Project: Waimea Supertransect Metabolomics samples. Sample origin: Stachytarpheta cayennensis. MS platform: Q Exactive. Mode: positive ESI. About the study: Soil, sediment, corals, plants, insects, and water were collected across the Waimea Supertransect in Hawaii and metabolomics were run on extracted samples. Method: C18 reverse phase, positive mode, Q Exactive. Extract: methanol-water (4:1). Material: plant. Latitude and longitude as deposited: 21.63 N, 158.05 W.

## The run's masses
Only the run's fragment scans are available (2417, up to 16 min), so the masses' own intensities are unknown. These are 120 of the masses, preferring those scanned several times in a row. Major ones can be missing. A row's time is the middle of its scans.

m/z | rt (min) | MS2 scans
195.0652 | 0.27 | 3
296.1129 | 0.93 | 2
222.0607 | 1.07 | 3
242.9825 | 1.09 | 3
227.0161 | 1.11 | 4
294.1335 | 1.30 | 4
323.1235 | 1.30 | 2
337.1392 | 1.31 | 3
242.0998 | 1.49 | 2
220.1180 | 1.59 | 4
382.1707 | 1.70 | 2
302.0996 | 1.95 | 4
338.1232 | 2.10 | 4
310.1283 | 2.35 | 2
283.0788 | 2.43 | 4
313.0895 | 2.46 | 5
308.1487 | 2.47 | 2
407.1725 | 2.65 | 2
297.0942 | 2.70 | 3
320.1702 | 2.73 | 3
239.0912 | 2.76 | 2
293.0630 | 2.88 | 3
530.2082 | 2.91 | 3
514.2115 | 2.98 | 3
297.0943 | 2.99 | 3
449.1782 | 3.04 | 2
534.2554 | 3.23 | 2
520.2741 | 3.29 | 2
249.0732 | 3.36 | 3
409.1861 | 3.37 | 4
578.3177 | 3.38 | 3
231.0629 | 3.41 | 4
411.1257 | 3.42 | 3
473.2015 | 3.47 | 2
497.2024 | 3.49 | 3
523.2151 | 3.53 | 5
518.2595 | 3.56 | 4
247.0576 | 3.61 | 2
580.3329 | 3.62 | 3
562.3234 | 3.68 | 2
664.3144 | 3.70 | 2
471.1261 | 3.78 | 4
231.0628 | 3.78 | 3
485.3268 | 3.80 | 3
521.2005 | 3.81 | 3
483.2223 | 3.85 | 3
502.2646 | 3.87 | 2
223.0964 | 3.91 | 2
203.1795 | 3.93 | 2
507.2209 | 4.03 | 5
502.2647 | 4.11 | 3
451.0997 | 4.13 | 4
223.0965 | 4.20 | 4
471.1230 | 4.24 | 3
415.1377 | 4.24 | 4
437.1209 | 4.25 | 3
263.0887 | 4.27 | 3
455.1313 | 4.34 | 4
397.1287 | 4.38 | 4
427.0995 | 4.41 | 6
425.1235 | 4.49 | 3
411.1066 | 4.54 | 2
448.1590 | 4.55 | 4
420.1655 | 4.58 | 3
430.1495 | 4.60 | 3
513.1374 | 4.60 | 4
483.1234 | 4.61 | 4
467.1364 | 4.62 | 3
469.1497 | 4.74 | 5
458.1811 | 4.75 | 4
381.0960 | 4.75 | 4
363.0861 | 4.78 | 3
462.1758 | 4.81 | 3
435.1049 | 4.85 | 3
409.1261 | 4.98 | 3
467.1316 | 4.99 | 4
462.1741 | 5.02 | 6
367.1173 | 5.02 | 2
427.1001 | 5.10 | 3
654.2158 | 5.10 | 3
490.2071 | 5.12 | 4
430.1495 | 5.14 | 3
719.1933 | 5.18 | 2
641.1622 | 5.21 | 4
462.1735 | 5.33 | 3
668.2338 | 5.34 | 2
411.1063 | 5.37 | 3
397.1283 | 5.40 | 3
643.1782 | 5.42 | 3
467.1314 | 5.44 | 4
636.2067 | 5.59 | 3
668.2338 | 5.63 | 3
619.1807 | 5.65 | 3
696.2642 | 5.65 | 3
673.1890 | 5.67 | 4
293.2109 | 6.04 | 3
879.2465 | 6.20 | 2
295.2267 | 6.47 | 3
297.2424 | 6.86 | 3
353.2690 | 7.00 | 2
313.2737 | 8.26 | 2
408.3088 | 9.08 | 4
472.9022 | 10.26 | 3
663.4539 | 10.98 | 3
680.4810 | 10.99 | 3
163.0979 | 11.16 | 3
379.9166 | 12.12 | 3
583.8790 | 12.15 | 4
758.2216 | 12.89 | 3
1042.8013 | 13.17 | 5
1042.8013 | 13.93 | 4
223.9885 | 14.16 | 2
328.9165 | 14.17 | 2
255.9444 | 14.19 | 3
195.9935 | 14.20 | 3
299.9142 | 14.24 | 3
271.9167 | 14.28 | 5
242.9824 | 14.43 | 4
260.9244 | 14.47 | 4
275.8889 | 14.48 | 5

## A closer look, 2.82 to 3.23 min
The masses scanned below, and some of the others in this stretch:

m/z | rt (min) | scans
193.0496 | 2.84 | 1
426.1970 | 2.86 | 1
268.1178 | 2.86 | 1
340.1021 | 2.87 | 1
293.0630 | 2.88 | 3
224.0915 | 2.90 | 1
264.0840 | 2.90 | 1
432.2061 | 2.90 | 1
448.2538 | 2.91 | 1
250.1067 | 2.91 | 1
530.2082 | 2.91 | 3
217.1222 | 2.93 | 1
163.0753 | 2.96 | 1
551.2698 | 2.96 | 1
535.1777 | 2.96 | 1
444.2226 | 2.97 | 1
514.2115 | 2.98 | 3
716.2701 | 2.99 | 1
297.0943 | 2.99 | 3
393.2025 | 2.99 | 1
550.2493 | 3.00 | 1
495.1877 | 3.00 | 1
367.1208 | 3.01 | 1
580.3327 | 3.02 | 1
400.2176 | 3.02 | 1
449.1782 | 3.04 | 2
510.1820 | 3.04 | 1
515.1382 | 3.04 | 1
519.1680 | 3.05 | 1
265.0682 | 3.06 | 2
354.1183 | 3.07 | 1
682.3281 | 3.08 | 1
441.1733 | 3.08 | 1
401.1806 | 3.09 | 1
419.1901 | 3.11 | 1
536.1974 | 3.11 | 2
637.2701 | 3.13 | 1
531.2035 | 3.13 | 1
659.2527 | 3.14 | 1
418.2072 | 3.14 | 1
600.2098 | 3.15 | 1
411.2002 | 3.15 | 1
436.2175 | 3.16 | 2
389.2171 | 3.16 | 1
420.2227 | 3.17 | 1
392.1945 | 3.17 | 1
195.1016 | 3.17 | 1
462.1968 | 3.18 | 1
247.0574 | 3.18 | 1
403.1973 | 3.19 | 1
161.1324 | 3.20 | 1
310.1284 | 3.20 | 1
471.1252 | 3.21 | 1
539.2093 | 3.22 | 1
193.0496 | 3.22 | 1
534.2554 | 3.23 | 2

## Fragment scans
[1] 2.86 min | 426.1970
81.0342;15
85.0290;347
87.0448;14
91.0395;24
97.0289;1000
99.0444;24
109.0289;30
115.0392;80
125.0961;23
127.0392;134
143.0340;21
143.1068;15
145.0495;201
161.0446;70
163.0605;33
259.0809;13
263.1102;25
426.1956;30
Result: Likely formula C17H28O11 ([M+NH4]+, ion C17H32NO11+).
Annotated peaks: m/z 85.0290 C4H5O2+; m/z 97.0289 C5H5O2+; m/z 115.0392 C5H7O3+; m/z 127.0392 C6H7O3+; m/z 145.0495 C6H9O4+; m/z 161.0446 C6H9O5+; m/z 426.1956 C17H32NO11+ precursor

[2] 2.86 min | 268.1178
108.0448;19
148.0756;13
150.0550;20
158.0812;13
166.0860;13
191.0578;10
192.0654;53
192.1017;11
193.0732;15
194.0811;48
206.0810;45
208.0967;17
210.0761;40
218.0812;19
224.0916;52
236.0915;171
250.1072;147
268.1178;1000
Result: Composition C13H18NO5+; not identified further.
Annotated peaks: m/z 108.0448 C6H6NO+ (C7H12O4 lost); m/z 148.0756 C9H10NO+ (C4H8O4 lost); m/z 150.0550 C8H8NO2+ (C5H10O3 lost); m/z 158.0812 C7H12NO3+ (C6H6O2 lost); m/z 166.0860 C9H12NO2+ (C4H6O3 lost); m/z 192.0654 C10H10NO3+ (C3H8O2 lost); m/z 192.1017 C11H14NO2+ (C2H4O3 lost); m/z 194.0811 C10H12NO3+ (C3H6O2 lost); m/z 206.0810 C11H12NO3+ (C2H6O2 lost); m/z 208.0967 C11H14NO3+ (C2H4O2 lost); m/z 210.0761 C10H12NO4+ (C3H6O lost); m/z 218.0812 C12H12NO3+; m/z 224.0916 C11H14NO4+ (C2H4O lost); m/z 236.0915 C12H14NO4+ (CH4O lost); m/z 250.1072 C13H16NO4+ (H2O lost); m/z 268.1178 C13H18NO5+ precursor

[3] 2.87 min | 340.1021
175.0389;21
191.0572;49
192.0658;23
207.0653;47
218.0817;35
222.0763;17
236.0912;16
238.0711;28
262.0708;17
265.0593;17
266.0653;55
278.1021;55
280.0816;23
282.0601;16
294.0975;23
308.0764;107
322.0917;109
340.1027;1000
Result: Neutral losses: H2O to 322.0917, CH4O to 308.0764, CH2O2 to 294.0975, C2H4O2 to 280.0816.

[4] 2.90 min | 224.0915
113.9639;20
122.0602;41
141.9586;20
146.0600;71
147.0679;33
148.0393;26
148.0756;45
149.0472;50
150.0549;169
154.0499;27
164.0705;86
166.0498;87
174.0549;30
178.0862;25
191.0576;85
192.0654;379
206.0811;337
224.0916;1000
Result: Composition C11H14NO4+; not identified further.
Annotated peaks: m/z 122.0602 C7H8NO+ (C4H6O3 lost); m/z 146.0600 C9H8NO+ (C2H6O3 lost); m/z 148.0393 C8H6NO2+ (C3H8O2 lost); m/z 148.0756 C9H10NO+ (C2H4O3 lost); m/z 149.0472 C8H7NO2+•; m/z 150.0549 C8H8NO2+ (C3H6O2 lost); m/z 154.0499 C7H8NO3+ (C4H6O lost); m/z 164.0705 C9H10NO2+ (C2H4O2 lost); m/z 166.0498 C8H8NO3+ (C3H6O lost); m/z 174.0549 C10H8NO2+; m/z 178.0862 C10H12NO2+ (CH2O2 lost); m/z 191.0576 C10H9NO3+•; m/z 192.0654 C10H10NO3+ (CH4O lost); m/z 206.0811 C11H12NO3+ (H2O lost); m/z 224.0916 C11H14NO4+ precursor

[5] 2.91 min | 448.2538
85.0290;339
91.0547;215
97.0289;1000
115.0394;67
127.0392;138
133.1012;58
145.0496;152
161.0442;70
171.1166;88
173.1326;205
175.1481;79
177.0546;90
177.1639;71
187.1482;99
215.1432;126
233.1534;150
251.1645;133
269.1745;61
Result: Likely formula C21H34O9 ([M+NH4]+, ion C21H38NO9+).
Annotated peaks: m/z 85.0290 C4H5O2+; m/z 91.0547 C7H7+; m/z 97.0289 C5H5O2+; m/z 115.0394 C5H7O3+; m/z 127.0392 C6H7O3+; m/z 133.1012 C10H13+; m/z 145.0496 C6H9O4+; m/z 161.0442 C6H9O5+; m/z 171.1166 C13H15+; m/z 173.1326 C13H17+; m/z 175.1481 C13H19+; m/z 177.0546 C10H9O3+; m/z 177.1639 C13H21+; m/z 187.1482 C14H19+; m/z 215.1432 C15H19O+; m/z 233.1534 C15H21O2+; m/z 251.1645 C15H23O3+ (C6H15NO6 lost); m/z 269.1745 C15H25O4+ (C6H13NO5 lost)

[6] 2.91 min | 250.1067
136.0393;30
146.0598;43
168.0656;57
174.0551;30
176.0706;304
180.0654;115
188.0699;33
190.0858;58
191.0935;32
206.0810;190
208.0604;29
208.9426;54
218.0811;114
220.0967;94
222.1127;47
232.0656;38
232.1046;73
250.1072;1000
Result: Composition C13H16NO4+; not identified further.
Annotated peaks: m/z 136.0393 C7H6NO2+ (C6H10O2 lost); m/z 146.0598 C9H8NO+ (C4H8O3 lost); m/z 168.0656 C8H10NO3+ (C5H6O lost); m/z 174.0551 C10H8NO2+ (C3H8O2 lost); m/z 176.0706 C10H10NO2+ (C3H6O2 lost); m/z 180.0654 C9H10NO3+ (C4H6O lost); m/z 190.0858 C11H12NO2+ (C2H4O2 lost); m/z 191.0935 C11H13NO2+•; m/z 206.0810 C11H12NO3+ (C2H4O lost); m/z 208.0604 C10H10NO4+ (C3H6 lost); m/z 218.0811 C12H12NO3+ (CH4O lost); m/z 220.0967 C12H14NO3+ (CH2O lost); m/z 222.1127 C12H16NO3+ (CO lost); m/z 250.1072 C13H16NO4+ precursor

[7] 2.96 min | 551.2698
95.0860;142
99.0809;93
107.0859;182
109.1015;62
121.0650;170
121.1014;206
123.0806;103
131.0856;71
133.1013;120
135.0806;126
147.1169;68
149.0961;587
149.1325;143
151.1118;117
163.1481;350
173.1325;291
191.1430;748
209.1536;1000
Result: Composition C25H43O13+; not identified further.
Annotated peaks: m/z 95.0860 C7H11+; m/z 99.0809 C6H11O+; m/z 107.0859 C8H11+; m/z 109.1015 C8H13+; m/z 121.0650 C8H9O+; m/z 121.1014 C9H13+; m/z 123.0806 C8H11O+; m/z 131.0856 C10H11+; m/z 133.1013 C10H13+; m/z 135.0806 C9H11O+; m/z 147.1169 C11H15+; m/z 149.0961 C10H13O+; m/z 149.1325 C11H17+; m/z 151.1118 C10H15O+; m/z 163.1481 C12H19+; m/z 173.1325 C13H17+; m/z 191.1430 C13H19O+; m/z 209.1536 C13H21O2+

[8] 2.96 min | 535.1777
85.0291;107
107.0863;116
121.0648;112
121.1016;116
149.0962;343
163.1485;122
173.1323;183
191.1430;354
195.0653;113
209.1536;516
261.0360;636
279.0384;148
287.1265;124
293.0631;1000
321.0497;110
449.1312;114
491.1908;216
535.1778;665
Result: Best ion formula, uncertain: C24H32NaO12+. A better scan would help confirm this.
Annotated peaks: m/z 85.0291 C4H5O2+; m/z 107.0863 C8H11+; m/z 121.0648 C8H9O+; m/z 121.1016 C9H13+; m/z 149.0962 C10H13O+; m/z 163.1485 C12H19+; m/z 173.1323 C13H17+; m/z 191.1430 C13H19O+; m/z 195.0653 C10H11O4+; m/z 209.1536 C13H21O2+; m/z 287.1265 C15H20NaO4+; m/z 293.0631 C12H14NaO7+; m/z 491.1908 C23H32NaO10+ (CO2 lost); m/z 535.1778 C24H32NaO12+ precursor

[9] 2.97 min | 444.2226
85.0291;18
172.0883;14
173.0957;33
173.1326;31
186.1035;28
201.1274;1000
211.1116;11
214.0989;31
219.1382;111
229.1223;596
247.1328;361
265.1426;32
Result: Likely formula C21H30O9 ([M+NH4]+, ion C21H34NO9+).
Annotated peaks: m/z 201.1274 C14H17O+; m/z 219.1382 C14H19O2+; m/z 229.1223 C15H17O2+; m/z 247.1328 C15H19O3+ (C6H15NO6 lost)

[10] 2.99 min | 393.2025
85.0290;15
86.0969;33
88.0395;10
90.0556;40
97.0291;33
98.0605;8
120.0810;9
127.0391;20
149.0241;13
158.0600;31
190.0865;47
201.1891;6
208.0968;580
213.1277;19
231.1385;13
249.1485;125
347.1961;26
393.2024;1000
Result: Candidate ion formulas, none certain: C20H29N2O6+ 0.73. If right, neutral C20H28N2O6, [M+H]+. Assuming C20H29N2O6+: assigned ions: 249.1485 C15H21O3+, 208.0968 C11H14NO3+, 190.0865 C11H12NO2+, 158.0600 C10H8NO+, 97.0291 C5H5O2+, 90.0556 C3H8NO2+, 86.0969 C5H12N+.

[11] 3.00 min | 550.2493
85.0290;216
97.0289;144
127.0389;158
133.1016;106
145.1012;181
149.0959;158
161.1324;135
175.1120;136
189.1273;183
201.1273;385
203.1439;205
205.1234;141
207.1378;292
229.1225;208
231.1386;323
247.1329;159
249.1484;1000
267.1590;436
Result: Likely formula C24H36O13 ([M+NH4]+, ion C24H40NO13+).
Annotated peaks: m/z 85.0290 C4H5O2+; m/z 97.0289 C5H5O2+; m/z 127.0389 C6H7O3+; m/z 133.1016 C10H13+; m/z 145.1012 C11H13+; m/z 149.0959 C10H13O+; m/z 161.1324 C12H17+; m/z 175.1120 C12H15O+; m/z 189.1273 C13H17O+; m/z 201.1273 C14H17O+; m/z 203.1439 C14H19O+; m/z 205.1234 C13H17O2+; m/z 207.1378 C13H19O2+; m/z 229.1225 C15H17O2+; m/z 231.1386 C15H19O2+; m/z 247.1329 C15H19O3+; m/z 249.1484 C15H21O3+; m/z 267.1590 C15H23O4+

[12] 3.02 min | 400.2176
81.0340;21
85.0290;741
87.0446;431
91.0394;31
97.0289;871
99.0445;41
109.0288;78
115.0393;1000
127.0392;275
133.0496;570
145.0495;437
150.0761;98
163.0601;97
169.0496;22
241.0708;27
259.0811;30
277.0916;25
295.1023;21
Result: Likely formula C16H30O10 ([M+NH4]+, ion C16H34NO10+). Class: Fatty Acyls.
Annotated peaks: m/z 85.0290 C4H5O2+; m/z 87.0446 C4H7O2+; m/z 97.0289 C5H5O2+; m/z 99.0445 C5H7O2+; m/z 109.0288 C6H5O2+; m/z 115.0393 C5H7O3+; m/z 127.0392 C6H7O3+; m/z 133.0496 C5H9O4+; m/z 145.0495 C6H9O4+; m/z 150.0761 C5H12NO4+; m/z 163.0601 C6H11O5+
Possible structures for C16H30O10 [M+NH4]+ (probability): CC(C)CCOC1OC(COC2OCC(O)C(O)C2O)C(O)C(O)C1O (0.13); CCCCCOC1OC(COC2OCC(O)C(O)C2O)C(O)C(O)C1O (in silico) (0.07); something else (0.80)

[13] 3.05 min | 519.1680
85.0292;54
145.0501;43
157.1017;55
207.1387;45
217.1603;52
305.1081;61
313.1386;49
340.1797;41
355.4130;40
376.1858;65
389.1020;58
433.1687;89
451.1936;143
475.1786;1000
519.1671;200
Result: Likely formula C20H32O14 ([M+Na]+, ion C20H32NaO14+).
Annotated peaks: m/z 85.0292 C4H5O2+; m/z 145.0501 C6H9O4+; m/z 157.1017 C12H13+; m/z 207.1387 C13H19O2+; m/z 305.1081 C9H21O11+; m/z 433.1687 C17H30NaO11+ (C3H2O3 lost); m/z 475.1786 C19H32NaO12+ (CO2 lost); m/z 519.1671 C20H32NaO14+ precursor

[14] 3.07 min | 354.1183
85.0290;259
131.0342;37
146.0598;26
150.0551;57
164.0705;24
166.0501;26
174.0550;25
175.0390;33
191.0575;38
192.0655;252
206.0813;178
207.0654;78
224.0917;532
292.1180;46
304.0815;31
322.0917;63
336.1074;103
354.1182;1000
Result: Composition C16H20NO8+; not identified further.
Annotated peaks: m/z 85.0290 C4H5O2+; m/z 131.0342 C5H7O4+; m/z 146.0598 C9H8NO+; m/z 150.0551 C8H8NO2+; m/z 164.0705 C9H10NO2+ (C7H10O6 lost); m/z 166.0501 C8H8NO3+ (C8H12O5 lost); m/z 174.0550 C10H8NO2+ (C6H12O6 lost); m/z 175.0390 C10H7O3+ (C6H13NO5 lost); m/z 192.0655 C10H10NO3+ (C6H10O5 lost); m/z 206.0813 C11H12NO3+ (C5H8O5 lost); m/z 207.0654 C11H11O4+ (C5H9NO4 lost); m/z 224.0917 C11H14NO4+ (C5H6O4 lost); m/z 292.1180 C15H18NO5+ (CH2O3 lost); m/z 304.0815 C15H14NO6+; m/z 354.1182 C16H20NO8+ precursor

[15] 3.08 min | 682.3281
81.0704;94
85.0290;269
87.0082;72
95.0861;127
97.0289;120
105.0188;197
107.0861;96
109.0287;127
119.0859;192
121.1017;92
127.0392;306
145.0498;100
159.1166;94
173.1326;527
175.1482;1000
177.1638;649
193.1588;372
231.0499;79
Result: Best ion formula, uncertain: C30H52NO16+.
Annotated peaks: m/z 81.0704 C6H9+; m/z 85.0290 C4H5O2+; m/z 87.0082 C3H3O3+; m/z 95.0861 C7H11+; m/z 97.0289 C5H5O2+; m/z 105.0188 C3H5O4+; m/z 107.0861 C8H11+; m/z 109.0287 C6H5O2+; m/z 119.0859 C9H11+; m/z 121.1017 C9H13+; m/z 127.0392 C6H7O3+; m/z 145.0498 C6H9O4+; m/z 159.1166 C12H15+; m/z 173.1326 C13H17+; m/z 175.1482 C13H19+; m/z 177.1638 C13H21+; m/z 193.1588 C13H21O+; m/z 231.0499 C9H11O7+

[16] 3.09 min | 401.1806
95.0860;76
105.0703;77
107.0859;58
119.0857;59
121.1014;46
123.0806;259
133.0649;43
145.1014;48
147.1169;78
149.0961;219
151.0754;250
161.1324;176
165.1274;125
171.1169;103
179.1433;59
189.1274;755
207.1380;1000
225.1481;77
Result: Likely formula C19H28O9 ([M+H]+, ion C19H29O9+).
Annotated peaks: m/z 95.0860 C7H11+; m/z 105.0703 C8H9+; m/z 107.0859 C8H11+; m/z 119.0857 C9H11+; m/z 121.1014 C9H13+; m/z 123.0806 C8H11O+; m/z 133.0649 C9H9O+; m/z 145.1014 C11H13+; m/z 147.1169 C11H15+; m/z 149.0961 C10H13O+; m/z 151.0754 C9H11O2+; m/z 161.1324 C12H17+; m/z 165.1274 C11H17O+; m/z 171.1169 C13H15+; m/z 179.1433 C12H19O+; m/z 189.1274 C13H17O+; m/z 207.1380 C13H19O2+ (C6H10O7 lost); m/z 225.1481 C13H21O3+ (C6H8O6 lost)

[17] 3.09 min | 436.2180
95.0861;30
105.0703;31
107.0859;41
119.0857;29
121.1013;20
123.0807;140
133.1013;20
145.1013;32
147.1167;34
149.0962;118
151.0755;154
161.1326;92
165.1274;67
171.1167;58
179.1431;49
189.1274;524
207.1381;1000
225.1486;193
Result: Likely formula C19H30O10 ([M+NH4]+, ion C19H34NO10+).
Annotated peaks: m/z 107.0859 C8H11+; m/z 123.0807 C8H11O+; m/z 149.0962 C10H13O+; m/z 151.0755 C9H11O2+; m/z 161.1326 C12H17+; m/z 165.1274 C11H17O+; m/z 171.1167 C13H15+; m/z 179.1431 C12H19O+; m/z 189.1274 C13H17O+; m/z 207.1381 C13H19O2+; m/z 225.1486 C13H21O3+

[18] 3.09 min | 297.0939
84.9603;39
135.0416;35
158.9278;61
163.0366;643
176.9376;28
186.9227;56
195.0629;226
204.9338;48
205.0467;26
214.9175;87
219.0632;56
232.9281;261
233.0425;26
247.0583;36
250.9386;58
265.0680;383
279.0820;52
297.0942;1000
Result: Likely formula C12H18O7 ([M+Na]+, ion C12H18NaO7+).
Annotated peaks: m/z 135.0416 C6H8NaO2+ (C6H10O5 lost); m/z 163.0366 C7H8NaO3+ (C5H10O4 lost); m/z 195.0629 C8H12NaO4+ (C4H6O3 lost); m/z 205.0467 C9H10NaO4+ (C3H8O3 lost); m/z 219.0632 C10H12NaO4+ (C2H6O3 lost); m/z 265.0680 C11H14NaO6+ (CH4O lost); m/z 297.0942 C12H18NaO7+ precursor

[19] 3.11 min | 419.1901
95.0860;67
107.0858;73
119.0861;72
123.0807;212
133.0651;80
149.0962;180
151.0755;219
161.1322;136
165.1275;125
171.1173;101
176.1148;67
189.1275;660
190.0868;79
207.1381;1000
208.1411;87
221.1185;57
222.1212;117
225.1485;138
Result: Appears at about the same time as scan 17, and the two masses fit one molecule, C19H30O10, as [M+NH4]+ there and [M+H]+ here. The ion is then C19H31O10+.
Annotated peaks: m/z 95.0860 C7H11+; m/z 107.0858 C8H11+; m/z 119.0861 C9H11+; m/z 123.0807 C8H11O+; m/z 133.0651 C9H9O+; m/z 149.0962 C10H13O+; m/z 151.0755 C9H11O2+; m/z 161.1322 C12H17+; m/z 165.1275 C11H17O+; m/z 171.1173 C13H15+; m/z 189.1275 C13H17O+; m/z 207.1381 C13H19O2+; m/z 221.1185 C13H17O3+ (C6H14O7 lost); m/z 225.1485 C13H21O3+ (C6H10O7 lost)

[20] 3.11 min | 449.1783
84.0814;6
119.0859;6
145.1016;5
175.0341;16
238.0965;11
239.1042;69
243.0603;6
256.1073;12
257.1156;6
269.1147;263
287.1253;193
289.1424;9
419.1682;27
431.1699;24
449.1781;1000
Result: Comes out with scan 9, and the two masses fit one molecule, C21H30O9, as [M+NH4]+ there and [M+Na]+ here. The ion is then C21H30NaO9+.
Annotated peaks: m/z 239.1042 C14H16NaO2+; m/z 269.1147 C15H18NaO3+ (C6H12O6 lost); m/z 287.1253 C15H20NaO4+ (C6H10O5 lost); m/z 419.1682 C20H28NaO8+ (CH2O lost); m/z 431.1699 C21H28NaO8+ (H2O lost); m/z 449.1781 C21H30NaO9+ precursor

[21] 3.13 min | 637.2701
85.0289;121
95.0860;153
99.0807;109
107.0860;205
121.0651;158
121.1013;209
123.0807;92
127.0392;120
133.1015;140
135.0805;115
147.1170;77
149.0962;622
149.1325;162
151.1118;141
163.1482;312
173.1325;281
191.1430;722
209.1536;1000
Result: Composition C28H45O16+; not identified further.
Annotated peaks: m/z 85.0289 C4H5O2+; m/z 95.0860 C7H11+; m/z 99.0807 C6H11O+; m/z 107.0860 C8H11+; m/z 121.0651 C8H9O+; m/z 121.1013 C9H13+; m/z 123.0807 C8H11O+; m/z 127.0392 C6H7O3+; m/z 133.1015 C10H13+; m/z 135.0805 C9H11O+; m/z 147.1170 C11H15+; m/z 149.0962 C10H13O+; m/z 149.1325 C11H17+; m/z 151.1118 C10H15O+; m/z 163.1482 C12H19+; m/z 173.1325 C13H17+; m/z 191.1430 C13H19O+; m/z 209.1536 C13H21O2+

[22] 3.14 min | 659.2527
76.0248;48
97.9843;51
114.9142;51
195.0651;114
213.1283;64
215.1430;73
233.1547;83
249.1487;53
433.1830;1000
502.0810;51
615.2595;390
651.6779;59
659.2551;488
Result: Likely formula C28H44O16 ([M+Na]+, ion C28H44NaO16+). Another ion of the same compound would help confirm this.
Annotated peaks: m/z 195.0651 C10H11O4+; m/z 213.1283 C15H17O+; m/z 215.1430 C15H19O+; m/z 233.1547 C15H21O2+; m/z 249.1487 C15H21O3+; m/z 433.1830 C21H30NaO8+; m/z 659.2551 C28H44NaO16+ precursor

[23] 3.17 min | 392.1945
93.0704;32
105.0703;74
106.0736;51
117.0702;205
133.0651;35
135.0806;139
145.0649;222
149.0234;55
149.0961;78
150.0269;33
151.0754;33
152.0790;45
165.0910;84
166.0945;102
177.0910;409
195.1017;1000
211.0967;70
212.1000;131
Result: By mass alone: 149.0961 C10H13O+, 135.0806 C9H11O+, 117.0702 C9H9+, 105.0703 C8H9+.

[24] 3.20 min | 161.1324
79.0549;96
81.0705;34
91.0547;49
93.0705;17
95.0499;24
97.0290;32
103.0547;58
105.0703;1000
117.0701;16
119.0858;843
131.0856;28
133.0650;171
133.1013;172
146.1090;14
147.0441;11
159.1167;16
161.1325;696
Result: Composition C12H17+; not identified further.
Annotated peaks: m/z 79.0549 C6H7+ (C6H10 lost); m/z 91.0547 C7H7+ (C5H10 lost); m/z 103.0547 C8H7+ (C4H10 lost); m/z 105.0703 C8H9+ (C4H8 lost); m/z 119.0858 C9H11+ (C3H6 lost); m/z 133.1013 C10H13+ (C2H4 lost); m/z 161.1325 C12H17+ precursor

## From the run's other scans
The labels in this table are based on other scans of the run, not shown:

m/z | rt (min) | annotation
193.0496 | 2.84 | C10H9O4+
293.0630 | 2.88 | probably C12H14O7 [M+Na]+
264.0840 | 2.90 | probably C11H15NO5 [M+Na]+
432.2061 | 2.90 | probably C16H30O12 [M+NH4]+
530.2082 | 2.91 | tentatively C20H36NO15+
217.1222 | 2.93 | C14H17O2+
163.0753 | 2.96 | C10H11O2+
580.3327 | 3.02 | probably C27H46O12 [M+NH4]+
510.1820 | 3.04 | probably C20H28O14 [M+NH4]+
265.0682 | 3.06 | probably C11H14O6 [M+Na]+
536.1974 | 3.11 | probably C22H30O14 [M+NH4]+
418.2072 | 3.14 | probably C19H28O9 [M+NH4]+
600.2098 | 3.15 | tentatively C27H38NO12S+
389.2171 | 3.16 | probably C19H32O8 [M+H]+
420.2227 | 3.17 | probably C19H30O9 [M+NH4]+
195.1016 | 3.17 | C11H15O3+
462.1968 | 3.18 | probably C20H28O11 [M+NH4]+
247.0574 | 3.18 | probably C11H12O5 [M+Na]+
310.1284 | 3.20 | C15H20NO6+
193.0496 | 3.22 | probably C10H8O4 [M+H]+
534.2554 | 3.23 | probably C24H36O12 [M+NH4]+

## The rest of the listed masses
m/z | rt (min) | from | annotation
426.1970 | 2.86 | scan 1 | probably C17H28O11 [M+NH4]+
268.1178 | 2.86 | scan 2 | C13H18NO5+
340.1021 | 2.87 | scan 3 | unknown
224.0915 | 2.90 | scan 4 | C11H14NO4+
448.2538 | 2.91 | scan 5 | probably C21H34O9 [M+NH4]+
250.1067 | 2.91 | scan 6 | C13H16NO4+
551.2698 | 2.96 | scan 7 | C25H43O13+
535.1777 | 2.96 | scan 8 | tentatively C24H32NaO12+
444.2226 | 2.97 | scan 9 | probably C21H30O9 [M+NH4]+
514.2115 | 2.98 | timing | probably [M+NH4]+ of the molecule that gives 519.1680 (C20H32O14)
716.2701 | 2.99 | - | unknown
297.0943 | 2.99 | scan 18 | probably C12H18O7 [M+Na]+
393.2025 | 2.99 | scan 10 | unknown
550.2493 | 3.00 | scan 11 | probably C24H36O13 [M+NH4]+
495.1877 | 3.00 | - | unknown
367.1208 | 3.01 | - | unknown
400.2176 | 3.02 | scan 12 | probably C16H30O10 [M+NH4]+
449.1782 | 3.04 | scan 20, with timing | probably [M+Na]+ of the molecule that gives 444.2226 (C21H30O9)
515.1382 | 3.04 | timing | probably [M+Na]+ of the molecule that gives 510.1820 (C20H28O14)
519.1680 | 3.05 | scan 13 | probably C20H32O14 [M+Na]+
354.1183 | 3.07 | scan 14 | C16H20NO8+
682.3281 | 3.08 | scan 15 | tentatively C30H52NO16+
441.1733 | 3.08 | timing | probably [M+Na]+ of the molecule that gives 419.1901 (C19H30O10)
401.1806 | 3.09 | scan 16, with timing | probably [M+H-H2O]+ of the molecule that gives 419.1901 (C19H30O10)
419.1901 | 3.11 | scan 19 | probably C19H30O10 [M+H]+
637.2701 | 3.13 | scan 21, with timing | probably [M+H]+ of the molecule that gives 659.2527 (C28H44O16)
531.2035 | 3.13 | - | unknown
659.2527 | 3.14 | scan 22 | probably C28H44O16 [M+Na]+
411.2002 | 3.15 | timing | probably [M+Na]+ of the molecule that gives 389.2171 (C19H32O8)
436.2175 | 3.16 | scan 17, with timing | probably [M+NH4]+ of the molecule that gives 419.1901 (C19H30O10)
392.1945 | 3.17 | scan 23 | unknown
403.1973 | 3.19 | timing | probably [M+H]+ of the molecule that gives 420.2227 (C19H30O9)
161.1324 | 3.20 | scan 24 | C12H17+
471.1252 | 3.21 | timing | probably [2M+Na]+ of the molecule that gives 247.0574 (C11H12O5)
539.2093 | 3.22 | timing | probably [M+Na]+ of the molecule that gives 534.2554 (C24H36O12)

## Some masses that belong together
- At 2.97 min, 2 masses probably come from one molecule, C21H30O9: 444.2226 [M+NH4]+ and 449.1782 [M+Na]+.
- At 3.04 min, 2 masses probably come from one molecule, C20H28O14: 510.1820 [M+NH4]+ and 515.1382 [M+Na]+.
- At 3.05 min, 2 masses probably come from one molecule, C20H32O14: 519.1680 [M+Na]+ and 514.2115 [M+NH4]+.
- At 3.11 min, 4 masses probably come from one molecule, C19H30O10: 419.1901 [M+H]+, 441.1733 [M+Na]+, 436.2175 [M+NH4]+ and 401.1806 [M+H-H2O]+.
- At 3.14 min, 2 masses probably come from one molecule, C28H44O16: 659.2527 [M+Na]+ and 637.2701 [M+H]+.
- At 3.16 min, 2 masses probably come from one molecule, C19H32O8: 389.2171 [M+H]+ and 411.2002 [M+Na]+.
- At 3.17 min, 2 masses probably come from one molecule, C19H30O9: 420.2227 [M+NH4]+ and 403.1973 [M+H]+.
- At 3.18 min, 2 masses probably come from one molecule, C11H12O5: 247.0574 [M+Na]+ and 471.1252 [2M+Na]+.
- At 3.23 min, 2 masses probably come from one molecule, C24H36O12: 534.2554 [M+NH4]+ and 539.2093 [M+Na]+.